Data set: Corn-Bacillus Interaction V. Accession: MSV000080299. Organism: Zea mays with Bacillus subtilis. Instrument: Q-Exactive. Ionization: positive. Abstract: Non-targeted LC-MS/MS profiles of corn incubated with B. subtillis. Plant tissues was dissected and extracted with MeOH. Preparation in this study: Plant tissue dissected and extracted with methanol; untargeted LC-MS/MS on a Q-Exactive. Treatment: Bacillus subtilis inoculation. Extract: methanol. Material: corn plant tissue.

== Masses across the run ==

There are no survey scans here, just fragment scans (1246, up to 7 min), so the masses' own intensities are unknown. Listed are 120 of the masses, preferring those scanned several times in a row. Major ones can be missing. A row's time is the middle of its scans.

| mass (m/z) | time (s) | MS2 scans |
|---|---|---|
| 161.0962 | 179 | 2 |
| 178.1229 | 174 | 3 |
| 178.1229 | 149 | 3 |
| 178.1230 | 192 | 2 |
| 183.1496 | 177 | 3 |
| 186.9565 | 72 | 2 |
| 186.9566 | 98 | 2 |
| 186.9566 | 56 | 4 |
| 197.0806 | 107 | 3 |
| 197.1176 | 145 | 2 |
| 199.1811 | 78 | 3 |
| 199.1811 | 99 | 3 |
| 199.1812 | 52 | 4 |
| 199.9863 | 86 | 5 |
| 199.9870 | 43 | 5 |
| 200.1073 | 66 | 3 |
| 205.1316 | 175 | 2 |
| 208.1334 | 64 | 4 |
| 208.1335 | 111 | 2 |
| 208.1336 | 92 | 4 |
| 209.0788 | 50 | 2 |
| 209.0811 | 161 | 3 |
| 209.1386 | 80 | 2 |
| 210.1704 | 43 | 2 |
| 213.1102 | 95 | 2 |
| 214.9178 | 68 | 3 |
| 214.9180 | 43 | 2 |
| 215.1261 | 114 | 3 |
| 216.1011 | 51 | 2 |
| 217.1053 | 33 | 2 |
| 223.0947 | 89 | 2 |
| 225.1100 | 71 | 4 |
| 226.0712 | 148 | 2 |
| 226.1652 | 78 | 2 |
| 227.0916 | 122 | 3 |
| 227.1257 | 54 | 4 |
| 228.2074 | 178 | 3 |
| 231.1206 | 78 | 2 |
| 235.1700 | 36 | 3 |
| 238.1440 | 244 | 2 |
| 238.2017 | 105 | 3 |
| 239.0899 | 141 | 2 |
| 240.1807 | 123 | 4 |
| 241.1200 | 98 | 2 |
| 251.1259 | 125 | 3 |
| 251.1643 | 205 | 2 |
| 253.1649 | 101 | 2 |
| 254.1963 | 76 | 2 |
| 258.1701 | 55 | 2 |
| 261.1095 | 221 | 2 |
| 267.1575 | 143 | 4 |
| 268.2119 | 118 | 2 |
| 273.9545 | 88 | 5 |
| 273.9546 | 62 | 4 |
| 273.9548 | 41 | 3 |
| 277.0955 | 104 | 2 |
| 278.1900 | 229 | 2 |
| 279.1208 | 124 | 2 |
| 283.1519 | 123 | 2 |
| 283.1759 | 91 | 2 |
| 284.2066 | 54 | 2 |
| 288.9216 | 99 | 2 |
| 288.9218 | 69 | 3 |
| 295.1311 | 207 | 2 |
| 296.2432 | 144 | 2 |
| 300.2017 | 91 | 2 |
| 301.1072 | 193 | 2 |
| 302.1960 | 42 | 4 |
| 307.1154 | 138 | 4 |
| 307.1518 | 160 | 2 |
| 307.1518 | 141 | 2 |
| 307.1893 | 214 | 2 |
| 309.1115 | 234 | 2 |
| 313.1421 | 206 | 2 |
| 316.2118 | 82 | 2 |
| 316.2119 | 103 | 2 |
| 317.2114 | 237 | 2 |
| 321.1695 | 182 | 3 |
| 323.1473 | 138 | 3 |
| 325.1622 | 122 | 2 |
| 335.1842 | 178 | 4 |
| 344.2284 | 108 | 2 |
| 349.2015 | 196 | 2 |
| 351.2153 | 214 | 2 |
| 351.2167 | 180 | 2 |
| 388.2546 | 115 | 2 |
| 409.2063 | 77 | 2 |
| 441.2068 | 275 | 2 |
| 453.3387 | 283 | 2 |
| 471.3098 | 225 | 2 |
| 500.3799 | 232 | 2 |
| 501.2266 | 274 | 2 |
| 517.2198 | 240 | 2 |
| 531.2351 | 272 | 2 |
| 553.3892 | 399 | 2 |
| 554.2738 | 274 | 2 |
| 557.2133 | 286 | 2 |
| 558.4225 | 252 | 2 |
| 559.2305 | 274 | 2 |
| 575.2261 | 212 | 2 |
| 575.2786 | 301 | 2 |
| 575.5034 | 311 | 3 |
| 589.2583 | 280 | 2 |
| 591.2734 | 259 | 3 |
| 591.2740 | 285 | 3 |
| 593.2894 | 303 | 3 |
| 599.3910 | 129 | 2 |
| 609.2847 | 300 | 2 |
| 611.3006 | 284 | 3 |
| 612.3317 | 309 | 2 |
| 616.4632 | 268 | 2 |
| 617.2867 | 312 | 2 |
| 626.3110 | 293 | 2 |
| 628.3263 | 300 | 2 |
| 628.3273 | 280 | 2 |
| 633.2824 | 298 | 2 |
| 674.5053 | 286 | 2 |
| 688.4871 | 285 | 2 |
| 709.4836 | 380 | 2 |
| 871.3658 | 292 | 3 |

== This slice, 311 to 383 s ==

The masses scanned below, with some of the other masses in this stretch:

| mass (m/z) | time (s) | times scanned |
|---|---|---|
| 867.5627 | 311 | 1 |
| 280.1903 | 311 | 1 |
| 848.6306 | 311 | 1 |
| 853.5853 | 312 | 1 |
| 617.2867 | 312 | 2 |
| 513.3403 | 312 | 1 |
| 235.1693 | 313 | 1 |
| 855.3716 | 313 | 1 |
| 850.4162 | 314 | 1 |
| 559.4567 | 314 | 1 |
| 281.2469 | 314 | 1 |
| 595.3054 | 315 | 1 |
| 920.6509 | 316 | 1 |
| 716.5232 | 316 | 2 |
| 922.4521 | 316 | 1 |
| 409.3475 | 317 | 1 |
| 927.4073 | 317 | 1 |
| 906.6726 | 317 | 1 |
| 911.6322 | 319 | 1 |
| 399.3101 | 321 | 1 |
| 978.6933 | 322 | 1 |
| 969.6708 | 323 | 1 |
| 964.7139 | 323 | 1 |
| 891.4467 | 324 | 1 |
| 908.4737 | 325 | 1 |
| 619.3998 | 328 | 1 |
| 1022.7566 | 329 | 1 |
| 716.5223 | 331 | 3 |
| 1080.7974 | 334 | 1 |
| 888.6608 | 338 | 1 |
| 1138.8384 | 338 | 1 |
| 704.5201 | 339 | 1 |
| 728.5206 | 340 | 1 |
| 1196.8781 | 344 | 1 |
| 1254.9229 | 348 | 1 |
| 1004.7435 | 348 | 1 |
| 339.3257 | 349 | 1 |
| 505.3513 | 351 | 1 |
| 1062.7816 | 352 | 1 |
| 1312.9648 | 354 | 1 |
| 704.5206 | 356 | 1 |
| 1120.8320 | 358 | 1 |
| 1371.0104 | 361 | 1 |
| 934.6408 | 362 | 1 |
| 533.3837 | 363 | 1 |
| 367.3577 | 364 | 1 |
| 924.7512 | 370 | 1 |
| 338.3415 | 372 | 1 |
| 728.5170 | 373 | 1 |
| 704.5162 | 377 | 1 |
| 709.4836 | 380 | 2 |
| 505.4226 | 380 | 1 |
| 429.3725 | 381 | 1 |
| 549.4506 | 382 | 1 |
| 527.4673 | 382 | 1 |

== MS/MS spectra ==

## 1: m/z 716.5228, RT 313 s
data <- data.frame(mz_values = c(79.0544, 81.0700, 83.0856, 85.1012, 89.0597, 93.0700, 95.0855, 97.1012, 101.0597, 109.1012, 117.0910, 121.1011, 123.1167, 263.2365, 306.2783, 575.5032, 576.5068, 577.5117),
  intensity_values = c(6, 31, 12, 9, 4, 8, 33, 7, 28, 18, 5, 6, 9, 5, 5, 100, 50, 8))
Lipid: PE 34:2 (C39H74NO8P, [M+H]+).
Assigned peaks:
m/z 79.0544 C6H7+
m/z 81.0700 C6H9+
m/z 83.0856 C6H11+
m/z 85.1012 C6H13+
m/z 93.0700 C7H9+
m/z 95.0855 C7H11+
m/z 97.1012 C7H13+
m/z 101.0597 C5H9O2+
m/z 109.1012 C8H13+
m/z 117.0910 C6H13O2+
m/z 121.1011 C9H13+
m/z 123.1167 C9H15+
m/z 263.2365 C18H31O+
m/z 306.2783 C20H36NO+
m/z 575.5032 C37H67O4+

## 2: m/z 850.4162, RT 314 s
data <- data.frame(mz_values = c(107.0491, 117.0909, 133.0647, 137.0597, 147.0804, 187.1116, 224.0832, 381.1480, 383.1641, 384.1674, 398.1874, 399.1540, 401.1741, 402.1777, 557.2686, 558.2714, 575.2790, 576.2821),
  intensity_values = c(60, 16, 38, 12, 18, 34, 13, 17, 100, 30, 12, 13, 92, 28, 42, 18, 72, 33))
Small ions: 117.0909 C6H13O2+, 107.0491 C7H7O+.

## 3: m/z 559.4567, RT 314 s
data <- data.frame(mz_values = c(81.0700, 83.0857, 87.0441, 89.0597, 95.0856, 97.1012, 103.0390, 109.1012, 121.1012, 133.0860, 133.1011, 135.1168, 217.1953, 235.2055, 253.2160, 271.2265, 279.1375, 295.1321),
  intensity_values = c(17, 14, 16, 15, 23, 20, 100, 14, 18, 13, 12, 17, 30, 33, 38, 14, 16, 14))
Tentative formulas, best first: C32H63O7+, score 0.82. The first would be C32H62O7 as [M+H]+. Under C32H63O7+: assigned ions: 271.2265 C16H31O3+, 253.2160 C16H29O2+, 235.2055 C16H27O+, 217.1953 C16H25+, 135.1168 C10H15+, 133.1011 C10H13+, 121.1012 C9H13+, 109.1012 C8H13+, 103.0390 C4H7O3+, 97.1012 C7H13+, 95.0856 C7H11+, 87.0441 C4H7O2+, 83.0857 C6H11+, 81.0700 C6H9+.

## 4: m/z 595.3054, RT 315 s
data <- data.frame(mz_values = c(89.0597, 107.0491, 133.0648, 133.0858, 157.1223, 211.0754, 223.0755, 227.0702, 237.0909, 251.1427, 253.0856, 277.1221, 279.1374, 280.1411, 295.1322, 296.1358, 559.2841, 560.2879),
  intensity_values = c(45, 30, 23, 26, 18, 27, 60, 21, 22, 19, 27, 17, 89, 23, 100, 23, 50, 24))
Tentative formulas, best first: C30H47N2O8S+, score 0.66. Under C30H47N2O8S+: assigned product ions: 559.2841 C30H43N2O6S+, 157.1223 C9H17O2+, 133.0648 C9H9O+, 107.0491 C7H7O+. Precursor loses 2 H2O to 559.2841.

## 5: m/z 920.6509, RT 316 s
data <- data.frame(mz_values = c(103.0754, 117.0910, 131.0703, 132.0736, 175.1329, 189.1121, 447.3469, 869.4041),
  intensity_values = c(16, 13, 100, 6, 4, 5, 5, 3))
Ion formula probably C45H94NO17+.
Candidates for C45H90O17 [M+NH4]+, with the chance of each:
CC(O)COC(C)COC(C)COC(C)COC(C)COC(C)COC(C)COC(C)COC(C)COC(C)COC(C)COC(C)COC(C)COC(C)COC(C)C(=O)O (in silico), p=0.12
CC(O)COC(C)COC(C)COC(C)COC(C)COC(C)COC(C)COC(C)COC(C)COC(C)COC(C)COC(C)COC(C)COC(C)COCCC(=O)O, p=0.05
other, p=0.83
Assigned peaks:
m/z 103.0754 C5H11O2+
m/z 117.0910 C6H13O2+
m/z 131.0703 C6H11O3+
m/z 175.1329 C9H19O3+
m/z 189.1121 C9H17O4+
m/z 447.3469 C28H47O4+

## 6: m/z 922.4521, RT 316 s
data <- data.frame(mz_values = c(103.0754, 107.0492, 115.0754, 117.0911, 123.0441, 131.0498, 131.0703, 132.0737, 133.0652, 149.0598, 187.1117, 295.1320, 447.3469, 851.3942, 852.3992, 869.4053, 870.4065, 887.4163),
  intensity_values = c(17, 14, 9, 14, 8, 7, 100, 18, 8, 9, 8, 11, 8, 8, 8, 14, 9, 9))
Small ions: 131.0703 C6H11O3+, 123.0441 C7H7O2+, 117.0911 C6H13O2+, 115.0754 C6H11O2+, 107.0492 C7H7O+, 103.0754 C5H11O2+.

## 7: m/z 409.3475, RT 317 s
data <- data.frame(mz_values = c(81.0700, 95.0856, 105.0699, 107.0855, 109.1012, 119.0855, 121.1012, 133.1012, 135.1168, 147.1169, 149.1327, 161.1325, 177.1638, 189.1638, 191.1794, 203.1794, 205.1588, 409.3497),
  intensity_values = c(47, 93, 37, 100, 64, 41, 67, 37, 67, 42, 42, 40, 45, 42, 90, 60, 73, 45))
Ion formula C29H45O+; adduct and structure open.
Assigned peaks:
m/z 81.0700 C6H9+
m/z 95.0856 C7H11+
m/z 105.0699 C8H9+
m/z 107.0855 C8H11+
m/z 109.1012 C8H13+
m/z 119.0855 C9H11+
m/z 121.1012 C9H13+
m/z 133.1012 C10H13+
m/z 135.1168 C10H15+
m/z 147.1169 C11H15+
m/z 149.1327 C11H17+
m/z 161.1325 C12H17+
m/z 177.1638 C13H21+
m/z 189.1638 C14H21+
m/z 191.1794 C14H23+
m/z 203.1794 C15H23+
m/z 205.1588 C14H21O+
m/z 409.3497 C29H45O+ precursor

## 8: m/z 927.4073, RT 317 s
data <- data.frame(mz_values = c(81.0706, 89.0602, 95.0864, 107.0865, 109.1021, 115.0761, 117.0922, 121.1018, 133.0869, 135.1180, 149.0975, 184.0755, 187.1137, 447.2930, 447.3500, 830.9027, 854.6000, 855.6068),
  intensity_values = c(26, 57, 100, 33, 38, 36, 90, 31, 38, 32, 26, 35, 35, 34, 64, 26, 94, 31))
Small ions: 89.0602 C4H9O2+.

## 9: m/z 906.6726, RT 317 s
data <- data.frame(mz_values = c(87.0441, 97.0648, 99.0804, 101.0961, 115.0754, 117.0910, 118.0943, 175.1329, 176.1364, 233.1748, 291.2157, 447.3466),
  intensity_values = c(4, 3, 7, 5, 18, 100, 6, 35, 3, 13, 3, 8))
[M+NH4]+ of C45H92O16, probably CC(O)COC(C)COC(C)COC(C)COC(C)COC(C)COC(C)COC(C)COC(C)COC(C)COC(C)COC(C)COC(C)COC(C)COC(C)CO. Likely class: Organooxygen compounds.
Candidates for C45H92O16 [M+NH4]+, with the chance of each:
CC(O)COC(C)COC(C)COC(C)COC(C)COC(C)COC(C)COC(C)COC(C)COC(C)COC(C)COC(C)COC(C)COC(C)COC(C)CO, p=0.77
other, p=0.23
Assigned peaks:
m/z 99.0804 C6H11O+
m/z 101.0961 C6H13O+
m/z 115.0754 C6H11O2+
m/z 117.0910 C6H13O2+
m/z 175.1329 C9H19O3+
m/z 233.1748 C12H25O4+
m/z 447.3466 C28H47O4+

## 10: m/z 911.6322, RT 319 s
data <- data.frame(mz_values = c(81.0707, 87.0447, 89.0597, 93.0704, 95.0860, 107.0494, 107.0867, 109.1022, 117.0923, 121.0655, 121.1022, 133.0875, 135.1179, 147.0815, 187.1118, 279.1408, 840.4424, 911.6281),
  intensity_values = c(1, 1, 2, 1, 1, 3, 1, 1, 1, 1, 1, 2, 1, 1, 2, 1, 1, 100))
Tentatively CC(O)COC(C)COC(C)COC(C)COC(C)COC(C)COC(C)COC(C)COC(C)COC(C)COC(C)COC(C)COC(C)COC(C)COC(C)CO (C45H92O16, [M+Na]+). Likely class: Organooxygen compounds. This ion alone may not settle the call.
Assigned peaks:
m/z 81.0707 C6H9+
m/z 87.0447 C4H7O2+
m/z 89.0597 C4H9O2+
m/z 93.0704 C7H9+
m/z 95.0860 C7H11+
m/z 107.0494 C7H7O+
m/z 109.1022 C8H13+
m/z 121.0655 C8H9O+
m/z 121.1022 C9H13+
m/z 187.1118 C13H15O+
m/z 911.6281 C45H92NaO16+ precursor

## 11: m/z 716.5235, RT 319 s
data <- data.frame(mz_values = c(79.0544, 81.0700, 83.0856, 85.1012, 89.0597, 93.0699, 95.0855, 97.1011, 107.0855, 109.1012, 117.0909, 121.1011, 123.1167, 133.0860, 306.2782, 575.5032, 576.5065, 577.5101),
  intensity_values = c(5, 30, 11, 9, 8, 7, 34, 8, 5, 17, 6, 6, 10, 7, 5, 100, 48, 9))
phosphatidylethanolamine; PE 34:2; C39H74NO8P; [M+H]+.
Assigned peaks:
m/z 79.0544 C6H7+
m/z 81.0700 C6H9+
m/z 83.0856 C6H11+
m/z 85.1012 C6H13+
m/z 93.0699 C7H9+
m/z 95.0855 C7H11+
m/z 97.1011 C7H13+
m/z 107.0855 C8H11+
m/z 109.1012 C8H13+
m/z 117.0909 C6H13O2+
m/z 121.1011 C9H13+
m/z 123.1167 C9H15+
m/z 306.2782 C20H36NO+
m/z 575.5032 C37H67O4+

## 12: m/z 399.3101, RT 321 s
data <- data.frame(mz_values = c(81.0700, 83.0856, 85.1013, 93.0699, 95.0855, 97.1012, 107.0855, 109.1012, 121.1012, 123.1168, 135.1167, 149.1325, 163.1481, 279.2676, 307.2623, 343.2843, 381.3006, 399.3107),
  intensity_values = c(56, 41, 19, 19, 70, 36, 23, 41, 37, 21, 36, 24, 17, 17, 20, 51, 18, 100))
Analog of MG 18:1; mass difference +42.0106, +C2H2O. Likely C23H42O5, observed as [M+H]+. The scaffold is a hypothesis.
Assigned peaks:
m/z 81.0700 C6H9+
m/z 83.0856 C6H11+
m/z 85.1013 C6H13+
m/z 93.0699 C7H9+
m/z 95.0855 C7H11+
m/z 97.1012 C7H13+
m/z 107.0855 C8H11+
m/z 109.1012 C8H13+
m/z 121.1012 C9H13+
m/z 123.1168 C9H15+
m/z 135.1167 C10H15+
m/z 149.1325 C11H17+
m/z 163.1481 C12H19+
m/z 307.2623 C20H35O2+
m/z 381.3006 C23H41O4+
m/z 399.3107 C23H43O5+ precursor

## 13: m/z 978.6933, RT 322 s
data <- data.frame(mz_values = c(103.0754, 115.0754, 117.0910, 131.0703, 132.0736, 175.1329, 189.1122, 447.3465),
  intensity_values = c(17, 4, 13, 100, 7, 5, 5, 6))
Small ions: 131.0703 C6H11O3+, 117.0910 C6H13O2+, 103.0754 C5H11O2+.

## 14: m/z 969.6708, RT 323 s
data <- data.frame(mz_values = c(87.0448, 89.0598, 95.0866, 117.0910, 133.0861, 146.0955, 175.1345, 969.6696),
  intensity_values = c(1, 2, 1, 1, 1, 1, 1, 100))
C48H98NaO17+; most likely C48H98O17 as [M+Na]+. No structure assigned.
Candidates for C48H98O17 [M+Na]+, with the chance of each:
CCCCCCCCCCCCCCCCOCCOCCOCCOCCOCCOCCOCCOCCOCCOCCOCCOCCOCCOCCOCCOCCO, p=0.47
other, p=0.53
Assigned peaks:
m/z 87.0448 C4H7O2+
m/z 89.0598 C4H9O2+
m/z 117.0910 C6H13O2+
m/z 133.0861 C6H13O3+
m/z 969.6696 C48H98NaO17+ precursor

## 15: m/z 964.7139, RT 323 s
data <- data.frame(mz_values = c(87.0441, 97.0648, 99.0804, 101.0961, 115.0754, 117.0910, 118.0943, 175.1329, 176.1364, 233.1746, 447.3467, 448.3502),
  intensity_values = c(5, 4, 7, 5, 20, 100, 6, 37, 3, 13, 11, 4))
Appears at about the same time as scan 14, and together they fit one molecule, C48H98O17, as [M+Na]+ there and [M+NH4]+ here. [M+NH4]+ of C48H98O17, probably CC(O)COC(C)COC(C)COC(C)COC(C)COC(C)COC(C)COC(C)COC(C)COC(C)COC(C)COC(C)COC(C)COC(C)COC(C)COC(C)CO. Likely class: Organooxygen compounds.
Candidates for C48H98O17 [M+NH4]+, with the chance of each:
CC(O)COC(C)COC(C)COC(C)COC(C)COC(C)COC(C)COC(C)COC(C)COC(C)COC(C)COC(C)COC(C)COC(C)COC(C)COC(C)CO, p=0.75
other, p=0.25
Assigned peaks:
m/z 87.0441 C4H7O2+
m/z 99.0804 C6H11O+
m/z 101.0961 C6H13O+
m/z 115.0754 C6H11O2+
m/z 117.0910 C6H13O2+
m/z 175.1329 C9H19O3+
m/z 233.1746 C12H25O4+
m/z 447.3467 C28H47O4+

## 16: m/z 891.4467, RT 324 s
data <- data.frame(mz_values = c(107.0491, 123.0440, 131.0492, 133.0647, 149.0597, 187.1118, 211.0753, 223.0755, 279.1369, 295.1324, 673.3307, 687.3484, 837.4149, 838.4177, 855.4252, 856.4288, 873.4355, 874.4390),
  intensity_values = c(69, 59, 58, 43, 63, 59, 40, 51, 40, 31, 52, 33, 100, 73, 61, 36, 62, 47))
Precursor loses H2O to 873.4355, 2 H2O to 855.4252, 3 H2O to 837.4149. Small ions: 123.0440 C7H7O2+, 107.0491 C7H7O+.

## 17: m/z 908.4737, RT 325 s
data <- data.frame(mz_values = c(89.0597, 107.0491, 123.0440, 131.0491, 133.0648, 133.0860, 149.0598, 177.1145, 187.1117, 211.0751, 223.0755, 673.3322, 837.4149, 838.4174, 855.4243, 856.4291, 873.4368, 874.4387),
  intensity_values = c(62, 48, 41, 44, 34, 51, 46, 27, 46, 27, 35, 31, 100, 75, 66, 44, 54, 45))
Precursor loses H2O + NH3 to 873.4368. Small ions: 133.0860 C6H13O3+, 123.0440 C7H7O2+, 107.0491 C7H7O+, 89.0597 C4H9O2+.

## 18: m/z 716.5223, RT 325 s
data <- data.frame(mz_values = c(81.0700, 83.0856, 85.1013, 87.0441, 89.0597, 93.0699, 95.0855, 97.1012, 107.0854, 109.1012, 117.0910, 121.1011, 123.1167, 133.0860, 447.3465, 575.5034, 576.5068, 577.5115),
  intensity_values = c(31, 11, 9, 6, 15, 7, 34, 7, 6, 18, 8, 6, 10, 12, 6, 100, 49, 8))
Fragments are those of a phosphatidylethanolamine. Mass fits PE 34:2, C39H74NO8P, as [M+H]+. Only the total of carbons and double bonds is known.
Assigned peaks:
m/z 81.0700 C6H9+
m/z 83.0856 C6H11+
m/z 85.1013 C6H13+
m/z 87.0441 C4H7O2+
m/z 93.0699 C7H9+
m/z 95.0855 C7H11+
m/z 97.1012 C7H13+
m/z 107.0854 C8H11+
m/z 109.1012 C8H13+
m/z 117.0910 C6H13O2+
m/z 121.1011 C9H13+
m/z 123.1167 C9H15+
m/z 447.3465 C28H47O4+
m/z 575.5034 C37H67O4+

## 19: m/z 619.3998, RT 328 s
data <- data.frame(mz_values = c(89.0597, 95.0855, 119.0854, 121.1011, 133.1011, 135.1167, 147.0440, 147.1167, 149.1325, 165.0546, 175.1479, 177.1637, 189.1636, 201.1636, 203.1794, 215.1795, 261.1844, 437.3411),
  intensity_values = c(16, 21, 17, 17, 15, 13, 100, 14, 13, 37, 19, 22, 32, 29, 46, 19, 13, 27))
Tentatively 3-O-cis-Coumaroylmaslinic acid, CC1(C)CCC2(C(=O)O)CCC3(C)C(=CCC4C5(C)CC(O)C(OC(=O)C=Cc6ccc(O)cc6)C(C)(C)C5CCC43C)C2C1 or a related isomer (C39H54O6, [M+H]+). Likely class: Prenol lipids.
Candidates for C39H54O6 [M+H]+, with the chance of each:
3-O-cis-Coumaroylmaslinic acid, CC1(C)CCC2(C(=O)O)CCC3(C)C(=CCC4C5(C)CC(O)C(OC(=O)C=Cc6ccc(O)cc6)C(C)(C)C5CCC43C)C2C1, p=0.17
CC1CCC2(C(=O)O)CCC3(C)C(=CCC4C5(C)CC(O)C(OC(=O)C=Cc6ccc(O)cc6)C(C)(C)C5CCC43C)C2C1C, p=0.09
other, p=0.74
Assigned peaks:
m/z 95.0855 C7H11+
m/z 119.0854 C9H11+
m/z 121.1011 C9H13+
m/z 133.1011 C10H13+
m/z 135.1167 C10H15+
m/z 147.0440 C9H7O2+
m/z 147.1167 C11H15+
m/z 149.1325 C11H17+
m/z 165.0546 C9H9O3+
m/z 175.1479 C13H19+
m/z 177.1637 C13H21+
m/z 189.1636 C14H21+
m/z 201.1636 C15H21+
m/z 203.1794 C15H23+
m/z 215.1795 C16H23+
m/z 261.1844 C17H25O2+
m/z 437.3411 C30H45O2+

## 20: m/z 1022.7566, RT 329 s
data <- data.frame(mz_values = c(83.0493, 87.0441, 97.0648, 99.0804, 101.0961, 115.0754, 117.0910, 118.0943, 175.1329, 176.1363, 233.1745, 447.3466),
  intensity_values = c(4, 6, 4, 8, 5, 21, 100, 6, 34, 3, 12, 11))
Tentatively CC(O)COC(C)COC(C)COC(C)COC(C)COC(C)COC(C)COC(C)COC(C)COC(C)COC(C)COC(C)COC(C)COC(C)COC(C)COC(C)COC(C)CO (C51H104O18, [M+NH4]+).
Candidates for C51H104O18 [M+NH4]+, with the chance of each:
CC(O)COC(C)COC(C)COC(C)COC(C)COC(C)COC(C)COC(C)COC(C)COC(C)COC(C)COC(C)COC(C)COC(C)COC(C)COC(C)COC(C)CO, p=0.60
other, p=0.40
Assigned peaks:
m/z 87.0441 C4H7O2+
m/z 99.0804 C6H11O+
m/z 101.0961 C6H13O+
m/z 115.0754 C6H11O2+
m/z 117.0910 C6H13O2+
m/z 175.1329 C9H19O3+
m/z 233.1745 C12H25O4+
m/z 447.3466 C28H47O4+

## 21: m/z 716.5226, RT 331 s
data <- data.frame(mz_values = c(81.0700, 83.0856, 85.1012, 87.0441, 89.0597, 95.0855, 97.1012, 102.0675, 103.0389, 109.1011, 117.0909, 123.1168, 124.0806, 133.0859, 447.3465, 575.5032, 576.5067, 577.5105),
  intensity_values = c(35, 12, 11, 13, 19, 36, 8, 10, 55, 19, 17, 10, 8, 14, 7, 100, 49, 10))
[M+H]+ of PE 34:2, C39H74NO8P (rule-based lipid annotation). Sum composition; the individual chains are not resolved.
Assigned peaks:
m/z 81.0700 C6H9+
m/z 83.0856 C6H11+
m/z 85.1012 C6H13+
m/z 87.0441 C4H7O2+
m/z 95.0855 C7H11+
m/z 97.1012 C7H13+
m/z 103.0389 C4H7O3+
m/z 109.1011 C8H13+
m/z 117.0909 C6H13O2+
m/z 123.1168 C9H15+
m/z 447.3465 C28H47O4+
m/z 575.5032 C37H67O4+

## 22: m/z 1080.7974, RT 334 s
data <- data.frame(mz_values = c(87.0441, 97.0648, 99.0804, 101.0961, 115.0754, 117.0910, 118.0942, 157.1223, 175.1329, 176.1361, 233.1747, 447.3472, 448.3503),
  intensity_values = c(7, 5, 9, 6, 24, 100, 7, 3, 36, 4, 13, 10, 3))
Tentatively CC(O)COC(C)COC(C)COC(C)COC(C)COC(C)COC(C)COC(C)COC(C)COC(C)COC(C)COC(C)COC(C)COC(C)COC(C)COC(C)COC(C)COC(C)CO (C54H110O19, [M+NH4]+). Likely class: Organooxygen compounds.
Candidates for C54H110O19 [M+NH4]+, with the chance of each:
CC(O)COC(C)COC(C)COC(C)COC(C)COC(C)COC(C)COC(C)COC(C)COC(C)COC(C)COC(C)COC(C)COC(C)COC(C)COC(C)COC(C)COC(C)CO, p=0.64
other, p=0.36
Assigned peaks:
m/z 87.0441 C4H7O2+
m/z 97.0648 C6H9O+
m/z 99.0804 C6H11O+
m/z 101.0961 C6H13O+
m/z 115.0754 C6H11O2+
m/z 117.0910 C6H13O2+
m/z 175.1329 C9H19O3+
m/z 233.1747 C12H25O4+
m/z 447.3472 C28H47O4+

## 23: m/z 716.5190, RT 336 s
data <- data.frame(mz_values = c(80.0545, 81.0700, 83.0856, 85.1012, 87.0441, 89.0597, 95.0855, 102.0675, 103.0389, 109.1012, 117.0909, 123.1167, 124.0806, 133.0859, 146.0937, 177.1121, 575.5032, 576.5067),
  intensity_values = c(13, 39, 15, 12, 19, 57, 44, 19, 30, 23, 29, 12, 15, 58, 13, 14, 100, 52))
Small ions: 133.0859 C6H13O3+, 123.1167 C9H15+, 117.0909 C6H13O2+, 109.1012 C8H13+, 103.0389 C4H7O3+, 95.0855 C7H11+, 89.0597 C4H9O2+, 87.0441 C4H7O2+, 85.1012 C6H13+, 83.0856 C6H11+, 81.0700 C6H9+.

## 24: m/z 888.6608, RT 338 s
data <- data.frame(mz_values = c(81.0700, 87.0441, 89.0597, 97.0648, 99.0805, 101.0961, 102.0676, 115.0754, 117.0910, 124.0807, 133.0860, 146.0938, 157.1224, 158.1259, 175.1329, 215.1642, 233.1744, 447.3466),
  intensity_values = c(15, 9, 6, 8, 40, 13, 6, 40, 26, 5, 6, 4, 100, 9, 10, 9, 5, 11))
Small ions: 157.1224 C9H17O2+, 133.0860 C6H13O3+, 117.0910 C6H13O2+, 115.0754 C6H11O2+, 101.0961 C6H13O+, 99.0805 C6H11O+, 97.0648 C6H9O+, 89.0597 C4H9O2+, 87.0441 C4H7O2+, 81.0700 C6H9+.

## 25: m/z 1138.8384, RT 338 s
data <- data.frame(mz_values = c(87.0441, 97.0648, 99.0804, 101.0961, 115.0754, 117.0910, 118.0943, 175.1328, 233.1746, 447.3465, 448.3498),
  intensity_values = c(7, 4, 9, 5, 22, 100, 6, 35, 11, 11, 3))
Tentatively CC(O)COC(C)COC(C)COC(C)COC(C)COC(C)COC(C)COC(C)COC(C)COC(C)COC(C)COC(C)COC(C)COC(C)COC(C)COC(C)COC(C)COC(C)COC(C)CO (C57H116O20, [M+NH4]+).
Candidates for C57H116O20 [M+NH4]+, with the chance of each:
CC(O)COC(C)COC(C)COC(C)COC(C)COC(C)COC(C)COC(C)COC(C)COC(C)COC(C)COC(C)COC(C)COC(C)COC(C)COC(C)COC(C)COC(C)COC(C)CO, p=0.62
other, p=0.38
Assigned peaks:
m/z 87.0441 C4H7O2+
m/z 99.0804 C6H11O+
m/z 101.0961 C6H13O+
m/z 115.0754 C6H11O2+
m/z 117.0910 C6H13O2+
m/z 175.1328 C9H19O3+
m/z 233.1746 C12H25O4+
m/z 447.3465 C28H47O4+

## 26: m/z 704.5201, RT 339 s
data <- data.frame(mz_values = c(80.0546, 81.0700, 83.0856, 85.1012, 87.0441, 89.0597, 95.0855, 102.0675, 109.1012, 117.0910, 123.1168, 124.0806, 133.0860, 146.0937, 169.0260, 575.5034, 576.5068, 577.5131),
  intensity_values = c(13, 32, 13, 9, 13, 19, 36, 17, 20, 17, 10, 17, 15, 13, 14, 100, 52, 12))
Small ions: 133.0860 C6H13O3+, 123.1168 C9H15+, 117.0910 C6H13O2+, 109.1012 C8H13+, 95.0855 C7H11+, 89.0597 C4H9O2+, 87.0441 C4H7O2+, 85.1012 C6H13+, 83.0856 C6H11+, 81.0700 C6H9+.

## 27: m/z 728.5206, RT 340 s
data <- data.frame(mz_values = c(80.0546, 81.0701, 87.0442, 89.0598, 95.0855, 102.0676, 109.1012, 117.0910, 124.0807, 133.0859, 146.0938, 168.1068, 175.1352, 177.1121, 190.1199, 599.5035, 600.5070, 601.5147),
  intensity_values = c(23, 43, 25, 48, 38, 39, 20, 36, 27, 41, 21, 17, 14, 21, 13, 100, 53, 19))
Ion formula probably C40H75NO8P+.
Candidates for C40H71O8P [M+NH4]+, with the chance of each:
CCCCCC=CCC=CCCCCCCCC(=O)OCC(COP(=O)(O)OC)OC(=O)CCCCCCCC=CCC=CCCCCC, p=0.13
other, p=0.87
Assigned peaks:
m/z 81.0701 C6H9+
m/z 87.0442 C4H7O2+
m/z 95.0855 C7H11+
m/z 109.1012 C8H13+
m/z 117.0910 C6H13O2+
m/z 175.1352 C12H17N+•
m/z 599.5035 C39H67O4+

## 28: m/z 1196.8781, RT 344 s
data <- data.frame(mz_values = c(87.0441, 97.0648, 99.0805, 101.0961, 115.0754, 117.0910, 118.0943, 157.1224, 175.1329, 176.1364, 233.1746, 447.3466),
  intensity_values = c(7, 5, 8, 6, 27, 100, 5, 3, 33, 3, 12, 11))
Tentatively CC(O)COC(C)COC(C)COC(C)COC(C)COC(C)COC(C)COC(C)COC(C)COC(C)COC(C)COC(C)COC(C)COC(C)COC(C)COC(C)COC(C)COC(C)COC(C)COC(C)CO (C60H122O21, [M+NH4]+).
Candidates for C60H122O21 [M+NH4]+, with the chance of each:
CC(O)COC(C)COC(C)COC(C)COC(C)COC(C)COC(C)COC(C)COC(C)COC(C)COC(C)COC(C)COC(C)COC(C)COC(C)COC(C)COC(C)COC(C)COC(C)COC(C)CO, p=0.66
other, p=0.34
Assigned peaks:
m/z 87.0441 C4H7O2+
m/z 97.0648 C6H9O+
m/z 99.0805 C6H11O+
m/z 101.0961 C6H13O+
m/z 115.0754 C6H11O2+
m/z 117.0910 C6H13O2+
m/z 175.1329 C9H19O3+
m/z 233.1746 C12H25O4+
m/z 447.3466 C28H47O4+

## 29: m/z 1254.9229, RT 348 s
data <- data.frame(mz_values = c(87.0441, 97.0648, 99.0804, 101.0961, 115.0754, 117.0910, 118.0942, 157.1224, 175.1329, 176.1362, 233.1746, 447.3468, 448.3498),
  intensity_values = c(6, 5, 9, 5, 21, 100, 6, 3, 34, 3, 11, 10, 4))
[M+NH4]+ of C63H128O22, probably CC(O)COC(C)COC(C)COC(C)COC(C)COC(C)COC(C)COC(C)COC(C)COC(C)COC(C)COC(C)COC(C)COC(C)COC(C)COC(C)COC(C)COC(C)COC(C)COC(C)COC(C)CO.
Candidates for C63H128O22 [M+NH4]+, with the chance of each:
CC(O)COC(C)COC(C)COC(C)COC(C)COC(C)COC(C)COC(C)COC(C)COC(C)COC(C)COC(C)COC(C)COC(C)COC(C)COC(C)COC(C)COC(C)COC(C)COC(C)COC(C)CO, p=0.76
other, p=0.24
Assigned peaks:
m/z 87.0441 C4H7O2+
m/z 97.0648 C6H9O+
m/z 99.0804 C6H11O+
m/z 101.0961 C6H13O+
m/z 115.0754 C6H11O2+
m/z 117.0910 C6H13O2+
m/z 175.1329 C9H19O3+
m/z 233.1746 C12H25O4+
m/z 447.3468 C28H47O4+

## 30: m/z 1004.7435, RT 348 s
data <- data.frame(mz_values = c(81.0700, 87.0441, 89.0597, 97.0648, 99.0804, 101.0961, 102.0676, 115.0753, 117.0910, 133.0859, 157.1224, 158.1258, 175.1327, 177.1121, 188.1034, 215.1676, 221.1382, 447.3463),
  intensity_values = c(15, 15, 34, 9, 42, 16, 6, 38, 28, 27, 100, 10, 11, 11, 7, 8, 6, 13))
Small ions: 157.1224 C9H17O2+, 133.0859 C6H13O3+, 117.0910 C6H13O2+, 115.0753 C6H11O2+, 101.0961 C6H13O+, 99.0804 C6H11O+, 97.0648 C6H9O+, 89.0597 C4H9O2+, 87.0441 C4H7O2+, 81.0700 C6H9+.

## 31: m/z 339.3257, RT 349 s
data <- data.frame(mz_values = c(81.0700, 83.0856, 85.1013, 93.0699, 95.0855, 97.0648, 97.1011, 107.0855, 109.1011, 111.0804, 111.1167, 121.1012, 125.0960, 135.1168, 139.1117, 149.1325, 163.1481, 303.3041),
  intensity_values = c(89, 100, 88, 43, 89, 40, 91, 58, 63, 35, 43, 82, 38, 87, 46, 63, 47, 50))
A weak lead: FA 18:1 ester of butanol, C22H42O2, [M+H]+.
Assigned peaks:
m/z 81.0700 C6H9+
m/z 83.0856 C6H11+
m/z 85.1013 C6H13+
m/z 93.0699 C7H9+
m/z 95.0855 C7H11+
m/z 97.0648 C6H9O+
m/z 97.1011 C7H13+
m/z 107.0855 C8H11+
m/z 109.1011 C8H13+
m/z 111.0804 C7H11O+
m/z 111.1167 C8H15+
m/z 121.1012 C9H13+
m/z 125.0960 C8H13O+
m/z 135.1168 C10H15+
m/z 139.1117 C9H15O+
m/z 149.1325 C11H17+
m/z 163.1481 C12H19+
m/z 303.3041 C22H39+

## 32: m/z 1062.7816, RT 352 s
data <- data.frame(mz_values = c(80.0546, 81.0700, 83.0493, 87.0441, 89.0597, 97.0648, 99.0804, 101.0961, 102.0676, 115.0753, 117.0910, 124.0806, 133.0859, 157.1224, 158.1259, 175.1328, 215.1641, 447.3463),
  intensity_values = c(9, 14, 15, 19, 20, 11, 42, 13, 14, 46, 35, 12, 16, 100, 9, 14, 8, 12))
Small ions: 157.1224 C9H17O2+, 133.0859 C6H13O3+, 117.0910 C6H13O2+, 115.0753 C6H11O2+, 101.0961 C6H13O+, 99.0804 C6H11O+, 97.0648 C6H9O+, 89.0597 C4H9O2+, 87.0441 C4H7O2+, 83.0493 C5H7O+, 81.0700 C6H9+.

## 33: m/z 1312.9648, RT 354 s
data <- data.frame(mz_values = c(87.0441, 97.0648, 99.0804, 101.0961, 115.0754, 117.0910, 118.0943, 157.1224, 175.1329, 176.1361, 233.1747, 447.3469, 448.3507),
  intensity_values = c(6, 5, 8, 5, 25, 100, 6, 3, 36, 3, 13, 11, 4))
Tentatively CC(O)COC(C)COC(C)COC(C)COC(C)COC(C)COC(C)COC(C)COC(C)COC(C)COC(C)COC(C)COC(C)COC(C)COC(C)COC(C)COC(C)COC(C)COC(C)COC(C)COC(C)COC(C)CO (C66H134O23, [M+NH4]+).
Candidates for C66H134O23 [M+NH4]+, with the chance of each:
CC(O)COC(C)COC(C)COC(C)COC(C)COC(C)COC(C)COC(C)COC(C)COC(C)COC(C)COC(C)COC(C)COC(C)COC(C)COC(C)COC(C)COC(C)COC(C)COC(C)COC(C)COC(C)CO, p=0.64
other, p=0.36
Assigned peaks:
m/z 87.0441 C4H7O2+
m/z 97.0648 C6H9O+
m/z 99.0804 C6H11O+
m/z 101.0961 C6H13O+
m/z 115.0754 C6H11O2+
m/z 117.0910 C6H13O2+
m/z 175.1329 C9H19O3+
m/z 233.1747 C12H25O4+
m/z 447.3469 C28H47O4+

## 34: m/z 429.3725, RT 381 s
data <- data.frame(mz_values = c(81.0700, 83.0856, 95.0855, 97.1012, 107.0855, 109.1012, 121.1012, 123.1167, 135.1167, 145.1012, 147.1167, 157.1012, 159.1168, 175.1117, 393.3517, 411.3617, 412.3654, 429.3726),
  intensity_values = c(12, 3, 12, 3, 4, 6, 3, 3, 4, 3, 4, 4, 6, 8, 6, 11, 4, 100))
Level 3: related to the [M+H]+ ion of 7-Oxocholesterol, CC(C)CCCC(C)C1CCC2C3C(=O)C=C4CC(O)CCC4(C)C3CCC12C, with +C2H4 (+28.0313 Da). That gives C29H48O2 ([M+H]+). Treat the relationship as a lead only.
Assigned peaks:
m/z 81.0700 C6H9+
m/z 83.0856 C6H11+
m/z 95.0855 C7H11+
m/z 97.1012 C7H13+
m/z 107.0855 C8H11+
m/z 109.1012 C8H13+
m/z 121.1012 C9H13+
m/z 123.1167 C9H15+
m/z 135.1167 C10H15+
m/z 145.1012 C11H13+
m/z 147.1167 C11H15+
m/z 157.1012 C12H13+
m/z 159.1168 C12H15+
m/z 175.1117 C12H15O+
m/z 393.3517 C29H45+
m/z 411.3617 C29H47O+
m/z 429.3726 C29H49O2+ precursor

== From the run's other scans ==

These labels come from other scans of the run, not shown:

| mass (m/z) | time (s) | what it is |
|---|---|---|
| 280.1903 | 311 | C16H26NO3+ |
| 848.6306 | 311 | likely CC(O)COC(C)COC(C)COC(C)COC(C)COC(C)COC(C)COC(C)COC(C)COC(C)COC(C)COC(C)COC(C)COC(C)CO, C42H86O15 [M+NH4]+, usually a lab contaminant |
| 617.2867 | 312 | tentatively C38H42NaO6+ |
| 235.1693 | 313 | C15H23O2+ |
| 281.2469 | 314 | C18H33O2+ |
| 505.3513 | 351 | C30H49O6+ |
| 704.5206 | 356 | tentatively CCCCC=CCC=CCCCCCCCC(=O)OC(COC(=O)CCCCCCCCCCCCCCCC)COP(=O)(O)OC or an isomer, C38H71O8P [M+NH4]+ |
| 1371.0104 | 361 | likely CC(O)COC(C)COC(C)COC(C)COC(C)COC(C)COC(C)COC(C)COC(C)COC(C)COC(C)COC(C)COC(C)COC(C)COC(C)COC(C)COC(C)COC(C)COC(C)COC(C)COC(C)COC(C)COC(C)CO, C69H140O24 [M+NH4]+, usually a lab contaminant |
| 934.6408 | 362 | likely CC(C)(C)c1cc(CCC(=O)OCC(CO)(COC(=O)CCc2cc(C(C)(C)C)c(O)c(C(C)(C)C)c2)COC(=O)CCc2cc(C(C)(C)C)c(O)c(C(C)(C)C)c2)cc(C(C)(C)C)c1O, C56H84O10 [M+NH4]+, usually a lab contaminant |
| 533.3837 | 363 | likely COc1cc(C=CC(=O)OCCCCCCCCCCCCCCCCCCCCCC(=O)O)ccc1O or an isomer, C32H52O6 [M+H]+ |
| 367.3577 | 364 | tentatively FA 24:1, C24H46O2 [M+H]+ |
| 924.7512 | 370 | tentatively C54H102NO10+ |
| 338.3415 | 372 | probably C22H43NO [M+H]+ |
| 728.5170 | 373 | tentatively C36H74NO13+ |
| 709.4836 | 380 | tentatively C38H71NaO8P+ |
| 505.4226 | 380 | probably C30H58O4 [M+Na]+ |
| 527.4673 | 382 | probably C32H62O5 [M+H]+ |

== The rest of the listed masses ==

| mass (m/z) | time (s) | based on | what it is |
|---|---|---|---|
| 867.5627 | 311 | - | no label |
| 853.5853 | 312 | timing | probably [M+Na]+ of the molecule that gives 848.6306 (C42H86O15), usually a lab contaminant |
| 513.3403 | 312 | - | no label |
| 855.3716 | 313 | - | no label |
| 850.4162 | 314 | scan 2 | no label |
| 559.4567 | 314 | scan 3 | no label |
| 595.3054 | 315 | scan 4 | no label |
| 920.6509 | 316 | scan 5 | tentatively C45H94NO17+ |
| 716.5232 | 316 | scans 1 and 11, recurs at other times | PE 34:2, C39H74NO8P [M+H]+ (perhaps background, or a peak's tail) |
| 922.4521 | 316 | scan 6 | no label |
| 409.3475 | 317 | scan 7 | C29H45O+ |
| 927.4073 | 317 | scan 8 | no label |
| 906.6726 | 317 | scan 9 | likely CC(O)COC(C)COC(C)COC(C)COC(C)COC(C)COC(C)COC(C)COC(C)COC(C)COC(C)COC(C)COC(C)COC(C)COC(C)CO, C45H92O16 [M+NH4]+, usually a lab contaminant |
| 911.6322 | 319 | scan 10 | tentatively CC(O)COC(C)COC(C)COC(C)COC(C)COC(C)COC(C)COC(C)COC(C)COC(C)COC(C)COC(C)COC(C)COC(C)COC(C)CO, C45H92O16 [M+Na]+, usually a lab contaminant |
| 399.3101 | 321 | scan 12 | probably C23H42O5 [M+H]+ |
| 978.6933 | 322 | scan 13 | no label |
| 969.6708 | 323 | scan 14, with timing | probably [M+Na]+ of the molecule that gives 964.7139 (C48H98O17), usually a lab contaminant |
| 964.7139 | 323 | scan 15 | likely CC(O)COC(C)COC(C)COC(C)COC(C)COC(C)COC(C)COC(C)COC(C)COC(C)COC(C)COC(C)COC(C)COC(C)COC(C)COC(C)CO, C48H98O17 [M+NH4]+, usually a lab contaminant |
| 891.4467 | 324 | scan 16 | no label |
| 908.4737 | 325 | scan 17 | no label |
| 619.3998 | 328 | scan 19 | tentatively 3-O-cis-Coumaroylmaslinic acid or an isomer, C39H54O6 [M+H]+ |
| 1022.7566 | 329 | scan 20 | tentatively CC(O)COC(C)COC(C)COC(C)COC(C)COC(C)COC(C)COC(C)COC(C)COC(C)COC(C)COC(C)COC(C)COC(C)COC(C)COC(C)COC(C)CO, C51H104O18 [M+NH4]+, usually a lab contaminant |
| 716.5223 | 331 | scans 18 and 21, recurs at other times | PE 34:2, C39H74NO8P [M+H]+ (perhaps background, or a peak's tail) |
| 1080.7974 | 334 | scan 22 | tentatively CC(O)COC(C)COC(C)COC(C)COC(C)COC(C)COC(C)COC(C)COC(C)COC(C)COC(C)COC(C)COC(C)COC(C)COC(C)COC(C)COC(C)COC(C)CO, C54H110O19 [M+NH4]+, usually a lab contaminant |
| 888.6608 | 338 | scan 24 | no label |
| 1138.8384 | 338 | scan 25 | tentatively CC(O)COC(C)COC(C)COC(C)COC(C)COC(C)COC(C)COC(C)COC(C)COC(C)COC(C)COC(C)COC(C)COC(C)COC(C)COC(C)COC(C)COC(C)COC(C)CO, C57H116O20 [M+NH4]+, usually a lab contaminant |
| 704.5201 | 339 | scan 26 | no label |
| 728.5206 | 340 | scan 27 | tentatively C40H75NO8P+ |
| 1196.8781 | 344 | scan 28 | tentatively CC(O)COC(C)COC(C)COC(C)COC(C)COC(C)COC(C)COC(C)COC(C)COC(C)COC(C)COC(C)COC(C)COC(C)COC(C)COC(C)COC(C)COC(C)COC(C)COC(C)CO, C60H122O21 [M+NH4]+, usually a lab contaminant |
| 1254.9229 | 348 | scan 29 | likely CC(O)COC(C)COC(C)COC(C)COC(C)COC(C)COC(C)COC(C)COC(C)COC(C)COC(C)COC(C)COC(C)COC(C)COC(C)COC(C)COC(C)COC(C)COC(C)COC(C)COC(C)CO, C63H128O22 [M+NH4]+, usually a lab contaminant |
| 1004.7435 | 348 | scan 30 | no label |
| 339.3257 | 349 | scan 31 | tentatively FA 18:1 ester of butanol, C22H42O2 [M+H]+ |
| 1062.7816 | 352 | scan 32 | no label |
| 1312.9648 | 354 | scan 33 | tentatively CC(O)COC(C)COC(C)COC(C)COC(C)COC(C)COC(C)COC(C)COC(C)COC(C)COC(C)COC(C)COC(C)COC(C)COC(C)COC(C)COC(C)COC(C)COC(C)COC(C)COC(C)COC(C)CO, C66H134O23 [M+NH4]+, usually a lab contaminant |
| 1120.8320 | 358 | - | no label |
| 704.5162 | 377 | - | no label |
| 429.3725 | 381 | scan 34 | probably C29H48O2 [M+H]+ |
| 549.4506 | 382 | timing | probably [M+Na]+ of the molecule that gives 527.4673 (C32H62O5) |

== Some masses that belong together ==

- At 311 s, 2 masses probably come from one molecule, likely CC(O)COC(C)COC(C)COC(C)COC(C)COC(C)COC(C)COC(C)COC(C)COC(C)COC(C)COC(C)COC(C)COC(C)CO (C42H86O15), usually a lab contaminant: 848.6306 [M+NH4]+ and 853.5853 [M+Na]+.
- At 323 s, 2 masses probably come from one molecule, likely CC(O)COC(C)COC(C)COC(C)COC(C)COC(C)COC(C)COC(C)COC(C)COC(C)COC(C)COC(C)COC(C)COC(C)COC(C)COC(C)CO (C48H98O17), usually a lab contaminant: 964.7139 [M+NH4]+ and 969.6708 [M+Na]+.
- At 382 s, 2 masses probably come from one molecule, C32H62O5: 527.4673 [M+H]+ and 549.4506 [M+Na]+.